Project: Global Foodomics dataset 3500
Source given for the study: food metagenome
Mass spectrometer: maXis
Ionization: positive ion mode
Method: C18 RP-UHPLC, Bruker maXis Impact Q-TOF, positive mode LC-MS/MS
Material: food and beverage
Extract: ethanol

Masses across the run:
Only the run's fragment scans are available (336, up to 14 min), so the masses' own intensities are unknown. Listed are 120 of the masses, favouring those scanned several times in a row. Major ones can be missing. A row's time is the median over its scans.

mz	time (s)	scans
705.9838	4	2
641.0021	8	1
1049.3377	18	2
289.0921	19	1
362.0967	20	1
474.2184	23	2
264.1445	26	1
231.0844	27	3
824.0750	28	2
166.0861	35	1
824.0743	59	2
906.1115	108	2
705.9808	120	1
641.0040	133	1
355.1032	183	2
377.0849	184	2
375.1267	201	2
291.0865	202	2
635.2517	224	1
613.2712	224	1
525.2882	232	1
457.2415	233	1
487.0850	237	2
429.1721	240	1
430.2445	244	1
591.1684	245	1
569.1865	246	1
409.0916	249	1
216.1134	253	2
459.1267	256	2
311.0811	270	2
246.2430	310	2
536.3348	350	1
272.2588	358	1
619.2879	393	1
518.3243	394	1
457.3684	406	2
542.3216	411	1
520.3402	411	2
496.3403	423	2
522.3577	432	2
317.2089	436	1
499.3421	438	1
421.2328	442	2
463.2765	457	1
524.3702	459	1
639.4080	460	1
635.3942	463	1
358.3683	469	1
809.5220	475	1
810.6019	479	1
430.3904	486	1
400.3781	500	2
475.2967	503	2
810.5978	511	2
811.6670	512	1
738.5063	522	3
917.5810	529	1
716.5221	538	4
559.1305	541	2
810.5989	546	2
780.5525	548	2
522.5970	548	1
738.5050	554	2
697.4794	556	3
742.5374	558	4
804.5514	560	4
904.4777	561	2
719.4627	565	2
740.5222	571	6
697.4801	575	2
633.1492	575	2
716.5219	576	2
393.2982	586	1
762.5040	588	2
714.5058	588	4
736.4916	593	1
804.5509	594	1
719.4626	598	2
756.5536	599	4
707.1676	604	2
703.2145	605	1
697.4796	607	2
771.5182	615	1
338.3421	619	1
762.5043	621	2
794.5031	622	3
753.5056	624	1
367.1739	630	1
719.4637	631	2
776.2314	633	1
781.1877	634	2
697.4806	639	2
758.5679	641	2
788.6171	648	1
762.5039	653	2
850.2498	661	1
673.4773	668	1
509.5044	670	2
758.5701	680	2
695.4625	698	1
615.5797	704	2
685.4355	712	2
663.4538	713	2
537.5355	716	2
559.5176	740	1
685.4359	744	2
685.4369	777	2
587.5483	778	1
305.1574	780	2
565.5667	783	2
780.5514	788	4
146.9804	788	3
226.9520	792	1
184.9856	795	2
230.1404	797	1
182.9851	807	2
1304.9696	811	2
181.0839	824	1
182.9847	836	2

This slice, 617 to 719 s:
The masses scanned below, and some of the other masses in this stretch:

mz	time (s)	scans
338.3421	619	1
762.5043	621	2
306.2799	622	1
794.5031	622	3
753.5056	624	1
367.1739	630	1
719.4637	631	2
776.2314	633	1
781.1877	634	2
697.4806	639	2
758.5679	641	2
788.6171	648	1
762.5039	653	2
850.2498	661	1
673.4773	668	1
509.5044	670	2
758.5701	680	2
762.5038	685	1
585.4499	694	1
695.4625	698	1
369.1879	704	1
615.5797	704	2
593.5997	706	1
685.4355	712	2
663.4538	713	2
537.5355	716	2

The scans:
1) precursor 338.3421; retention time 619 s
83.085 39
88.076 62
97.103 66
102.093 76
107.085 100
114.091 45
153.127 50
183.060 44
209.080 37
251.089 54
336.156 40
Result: Likely formula C22H43NO ([M+H]+, ion C22H44NO+).

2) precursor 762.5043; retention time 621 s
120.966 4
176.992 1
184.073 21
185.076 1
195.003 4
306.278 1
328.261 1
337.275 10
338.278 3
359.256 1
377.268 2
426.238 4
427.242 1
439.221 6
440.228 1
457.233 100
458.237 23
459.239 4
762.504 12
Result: [M+Na]+ of C41H74NO8P; a weak lead is LNAPE 18:2/N-18:2, CCCCCC=CCC=CCCCCCCCC(=O)NCCOP(=O)(O)OCC(O)COC(=O)CCCCCCCC=CCC=CCCCCC or something close to it. Likely class: Glycerophospholipids.
Annotated peaks:
- 762.504 = C41H74NNaO8P+ (precursor)
- 457.233 = C21H39NaO7P+
- 426.238 = C20H38NNaO5P+
- 337.275 = C21H37O3+

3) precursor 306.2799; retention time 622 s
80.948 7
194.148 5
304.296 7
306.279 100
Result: Ion formula probably C20H36NO+.

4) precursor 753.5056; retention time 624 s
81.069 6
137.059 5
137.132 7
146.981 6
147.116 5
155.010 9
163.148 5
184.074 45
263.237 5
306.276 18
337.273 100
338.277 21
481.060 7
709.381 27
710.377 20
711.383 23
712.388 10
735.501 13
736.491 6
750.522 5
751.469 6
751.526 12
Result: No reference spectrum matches. No confident formula. By mass alone: 147.116 C11H15+, 137.132 C10H17+, 81.069 C6H9+.

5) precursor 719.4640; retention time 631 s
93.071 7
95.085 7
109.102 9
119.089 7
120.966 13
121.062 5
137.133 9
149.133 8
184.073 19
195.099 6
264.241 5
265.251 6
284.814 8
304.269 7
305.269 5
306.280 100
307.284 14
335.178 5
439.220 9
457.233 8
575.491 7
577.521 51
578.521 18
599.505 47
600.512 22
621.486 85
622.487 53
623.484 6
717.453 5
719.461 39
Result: Ion formula probably C39H69NaO8P+.

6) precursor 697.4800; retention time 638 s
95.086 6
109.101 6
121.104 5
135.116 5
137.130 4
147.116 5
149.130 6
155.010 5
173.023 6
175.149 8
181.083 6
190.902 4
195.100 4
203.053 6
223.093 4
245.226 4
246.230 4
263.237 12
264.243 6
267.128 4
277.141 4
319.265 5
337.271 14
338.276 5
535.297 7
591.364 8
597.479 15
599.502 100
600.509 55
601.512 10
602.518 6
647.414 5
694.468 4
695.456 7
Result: Likely formula C39H69O8P ([M+H]+, ion C39H70O8P+). Likely class: Glycerophospholipids. This scan alone may not settle the call.
Annotated peaks:
- 600.509 = C39H68O4+•
- 599.502 = C39H67O4+ (loss of H3PO4)
- 263.237 = C18H31O+
- 245.226 = C18H29+
- 175.149 = C13H19+
- 155.010 = C3H8O5P+
- 147.116 = C11H15+
- 109.101 = C8H13+
- 95.086 = C7H11+

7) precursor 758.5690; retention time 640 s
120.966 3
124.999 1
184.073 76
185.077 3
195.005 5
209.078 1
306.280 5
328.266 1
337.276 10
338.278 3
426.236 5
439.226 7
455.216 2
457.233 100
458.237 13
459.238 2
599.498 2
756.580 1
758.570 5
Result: Level 3: PC 34:2 | C42H80NO8P | [M+H]+.
Annotated peaks:
- 758.570 = C42H81NO8P+ (precursor)
- 306.280 = C20H36NO+
- 195.005 = C5H8O6P+
- 184.073 = C5H15NO4P+

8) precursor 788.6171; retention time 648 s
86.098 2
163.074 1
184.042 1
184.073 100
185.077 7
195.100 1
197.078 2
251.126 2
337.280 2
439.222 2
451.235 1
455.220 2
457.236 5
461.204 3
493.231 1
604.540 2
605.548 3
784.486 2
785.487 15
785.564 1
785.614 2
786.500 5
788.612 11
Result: phosphatidylcholine; PC 36:1; C44H86NO8P; [M+H]+.
Annotated peaks:
- 788.612 = C44H87NO8P+ (precursor)
- 184.073 = C5H15NO4P+

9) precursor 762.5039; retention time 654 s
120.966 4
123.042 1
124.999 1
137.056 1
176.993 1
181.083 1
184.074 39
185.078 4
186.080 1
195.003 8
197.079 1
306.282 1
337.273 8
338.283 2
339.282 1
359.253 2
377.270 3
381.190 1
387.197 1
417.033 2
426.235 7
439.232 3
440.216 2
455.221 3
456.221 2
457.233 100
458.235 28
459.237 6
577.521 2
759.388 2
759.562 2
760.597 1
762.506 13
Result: Likely formula C41H74NO8P ([M+Na]+, ion C41H74NNaO8P+). Likely class: Glycerophospholipids.
Annotated peaks:
- 762.506 = C41H74NNaO8P+ (precursor)
- 457.233 = C21H39NaO7P+
- 337.273 = C21H37O3+
- 195.003 = C3H9NaO6P+

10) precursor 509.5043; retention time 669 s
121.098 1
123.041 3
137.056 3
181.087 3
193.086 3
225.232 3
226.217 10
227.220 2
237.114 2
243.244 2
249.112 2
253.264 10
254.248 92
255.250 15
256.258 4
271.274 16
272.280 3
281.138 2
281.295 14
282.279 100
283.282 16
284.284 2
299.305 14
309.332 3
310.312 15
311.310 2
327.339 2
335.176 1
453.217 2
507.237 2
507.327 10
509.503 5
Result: [M+H]+ of C32H64N2O2; a weak lead is N-[2-(tetradecanoylamino)ethyl]hexadecanamide, CCCCCCCCCCCCCCCC(=O)NCCNC(=O)CCCCCCCCCCCCC or something close to it.
Annotated peaks:
- 509.503 = C32H65N2O2+ (precursor)
- 310.312 = C20H40NO+
- 299.305 = C18H39N2O+
- 282.279 = C18H36NO+
- 281.295 = C18H37N2+
- 271.274 = C16H35N2O+
- 254.248 = C16H32NO+
- 253.264 = C16H33N2+
- 226.217 = C14H28NO+

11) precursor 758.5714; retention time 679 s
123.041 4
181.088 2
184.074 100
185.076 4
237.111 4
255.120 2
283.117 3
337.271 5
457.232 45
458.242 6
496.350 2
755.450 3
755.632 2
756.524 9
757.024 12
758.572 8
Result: PC 34:2, C42H80NO8P, [M+H]+; phosphatidylcholine by its class-specific fragments.
Annotated peaks:
- 758.572 = C42H81NO8P+ (precursor)
- 184.074 = C5H15NO4P+

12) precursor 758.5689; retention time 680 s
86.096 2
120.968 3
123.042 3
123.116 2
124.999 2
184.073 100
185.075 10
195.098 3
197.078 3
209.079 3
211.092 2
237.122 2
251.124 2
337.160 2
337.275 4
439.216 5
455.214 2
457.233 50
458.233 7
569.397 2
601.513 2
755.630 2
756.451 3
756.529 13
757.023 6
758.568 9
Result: PC 34:2, C42H80NO8P, [M+H]+; phosphatidylcholine by its class-specific fragments.
Annotated peaks:
- 758.568 = C42H81NO8P+ (precursor)
- 184.073 = C5H15NO4P+

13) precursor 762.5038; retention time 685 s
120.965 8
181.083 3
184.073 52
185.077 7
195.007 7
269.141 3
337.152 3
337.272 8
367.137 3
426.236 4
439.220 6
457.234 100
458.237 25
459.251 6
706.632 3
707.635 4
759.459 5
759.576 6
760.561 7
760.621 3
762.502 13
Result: Composition C41H74NNaO8P+; not identified further. Likely class: Glycerophospholipids.
Annotated peaks:
- 762.502 = C41H74NNaO8P+ (precursor)
- 459.251 = C23H40O7P+
- 337.272 = C19H38NaO3+

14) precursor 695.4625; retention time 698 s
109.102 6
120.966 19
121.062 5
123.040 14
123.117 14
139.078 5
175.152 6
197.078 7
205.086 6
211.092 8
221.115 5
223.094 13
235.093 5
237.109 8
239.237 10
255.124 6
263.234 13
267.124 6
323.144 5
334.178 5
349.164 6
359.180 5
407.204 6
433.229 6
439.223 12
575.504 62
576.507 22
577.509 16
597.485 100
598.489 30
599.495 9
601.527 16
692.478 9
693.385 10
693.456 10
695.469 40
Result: Likely formula C37H69O8P ([M+Na]+, ion C37H69NaO8P+). Likely class: Glycerophospholipids.
Annotated peaks:
- 695.469 = C37H69NaO8P+ (precursor)
- 597.485 = C37H66NaO4+ (loss of H3PO4)
- 575.504 = C35H68NaO4+
- 439.223 = C21H37NaO6P+
- 263.234 = C16H32NaO+
- 255.124 = C13H19O5+
- 239.237 = C16H31O+
- 223.094 = C10H16NaO4+
- 221.115 = C11H18NaO3+
- 205.086 = C12H13O3+
- 197.078 = C8H14NaO4+
- 123.117 = C9H15+
- 121.062 = C6H10NaO+
- 109.102 = C8H13+

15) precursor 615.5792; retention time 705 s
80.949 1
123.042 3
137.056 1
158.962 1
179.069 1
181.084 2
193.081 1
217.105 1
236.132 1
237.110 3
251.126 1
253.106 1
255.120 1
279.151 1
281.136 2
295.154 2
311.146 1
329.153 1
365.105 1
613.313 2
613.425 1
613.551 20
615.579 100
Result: Ion formula probably C38H76N2NaO2+. This ion alone may not settle the call.

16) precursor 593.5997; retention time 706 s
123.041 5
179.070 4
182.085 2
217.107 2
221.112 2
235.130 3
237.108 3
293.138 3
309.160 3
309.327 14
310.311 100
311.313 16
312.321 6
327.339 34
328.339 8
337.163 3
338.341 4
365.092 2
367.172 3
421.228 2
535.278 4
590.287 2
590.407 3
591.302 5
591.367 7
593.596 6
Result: Ion formula probably C38H77N2O2+. This scan alone may not settle the call.
Annotated peaks:
- 593.596 = C38H77N2O2+ (precursor)
- 327.339 = C20H43N2O+
- 310.311 = C20H40NO+
- 309.327 = C20H41N2+
Structure candidates for C38H76N2O2 [M+H]+, most likely first:
- 0.27 CCCCCCCCCCCCCCCCCC(=O)NCCNC(=O)CCCCCCCCCCCCCCCCC
- 0.07 CC(C)CCCCCCCCCCCCCCC(=O)NCCNC(=O)CCCCCCCCCCCCCCC(C)C
- 0.66 none of these

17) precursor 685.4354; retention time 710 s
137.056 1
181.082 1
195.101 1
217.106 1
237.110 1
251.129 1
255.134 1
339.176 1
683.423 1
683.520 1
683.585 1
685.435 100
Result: Composition C42H63NaO4P+; not identified further. This ion alone may not settle the call.

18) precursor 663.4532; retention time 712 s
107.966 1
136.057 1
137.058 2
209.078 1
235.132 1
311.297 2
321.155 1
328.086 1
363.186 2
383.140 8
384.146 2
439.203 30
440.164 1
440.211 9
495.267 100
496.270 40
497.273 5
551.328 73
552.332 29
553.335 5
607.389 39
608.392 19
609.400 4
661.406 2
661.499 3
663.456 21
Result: C42H63O4P, seen as [M+H]+. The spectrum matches Tris(2,4-di-tert-butylphenyl)phosphate, CC(C)(C)c1ccc(OP(=O)(Oc2ccc(C(C)(C)C)cc2C(C)(C)C)Oc2ccc(C(C)(C)C)cc2C(C)(C)C)c(C(C)(C)C)c1 (MSI level 2).
Annotated peaks:
- 663.456 = C42H64O4P+ (precursor)
- 607.389 = C38H56O4P+ (loss of C4H8)
- 551.328 = C34H48O4P+
- 495.267 = C30H40O4P+
- 439.203 = C26H32O4P+
- 383.140 = C22H24O4P+

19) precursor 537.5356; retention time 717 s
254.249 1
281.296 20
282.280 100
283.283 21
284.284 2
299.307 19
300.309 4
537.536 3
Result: [M+H]+ of C34H68N2O2; a weak lead is N-[2-(hexadecanoylamino)ethyl]hexadecanamide, CCCCCCCCCCCCCCCC(=O)NCCNC(=O)CCCCCCCCCCCCCCC or something close to it.
Annotated peaks:
- 537.536 = C34H69N2O2+ (precursor)
- 299.307 = C18H39N2O+
- 282.280 = C18H36NO+
- 281.296 = C18H37N2+

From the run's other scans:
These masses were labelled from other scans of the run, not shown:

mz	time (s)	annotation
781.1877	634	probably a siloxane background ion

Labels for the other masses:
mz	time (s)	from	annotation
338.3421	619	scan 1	probably C22H43NO [M+H]+
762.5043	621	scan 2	tentatively LNAPE 18:2/N-18:2 or an isomer, C41H74NO8P [M+Na]+
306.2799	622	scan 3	tentatively C20H36NO+
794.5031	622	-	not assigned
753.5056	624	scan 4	not assigned
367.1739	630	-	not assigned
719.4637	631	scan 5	tentatively C39H69NaO8P+
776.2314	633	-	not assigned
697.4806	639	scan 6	probably C39H69O8P [M+H]+
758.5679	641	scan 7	PC 34:2, C42H80NO8P [M+H]+
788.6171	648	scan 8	PC 36:1, C44H86NO8P [M+H]+
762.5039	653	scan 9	probably C41H74NO8P [M+Na]+
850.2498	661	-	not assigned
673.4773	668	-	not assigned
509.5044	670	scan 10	tentatively N-[2-(tetradecanoylamino)ethyl]hexadecanamide or an isomer, C32H64N2O2 [M+H]+, usually a lab contaminant
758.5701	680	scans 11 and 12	PC 34:2, C42H80NO8P [M+H]+
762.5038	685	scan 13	C41H74NNaO8P+
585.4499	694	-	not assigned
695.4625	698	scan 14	probably C37H69O8P [M+Na]+
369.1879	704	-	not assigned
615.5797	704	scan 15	tentatively C38H76N2NaO2+
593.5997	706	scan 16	tentatively C38H77N2O2+
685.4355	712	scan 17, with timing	probably [M+Na]+ of the molecule that gives 663.4538 (putatively Tris(2,4-di-tert-butylphenyl)phosphate), usually a lab contaminant
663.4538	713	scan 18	putatively Tris(2,4-di-tert-butylphenyl)phosphate, C42H63O4P [M+H]+, usually a lab contaminant
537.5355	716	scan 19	tentatively N-[2-(hexadecanoylamino)ethyl]hexadecanamide or an isomer, C34H68N2O2 [M+H]+, usually a lab contaminant

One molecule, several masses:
- At 713 s, 2 masses probably come from one molecule, putatively Tris(2,4-di-tert-butylphenyl)phosphate (C42H63O4P), usually a lab contaminant: 663.4538 [M+H]+ and 685.4355 [M+Na]+.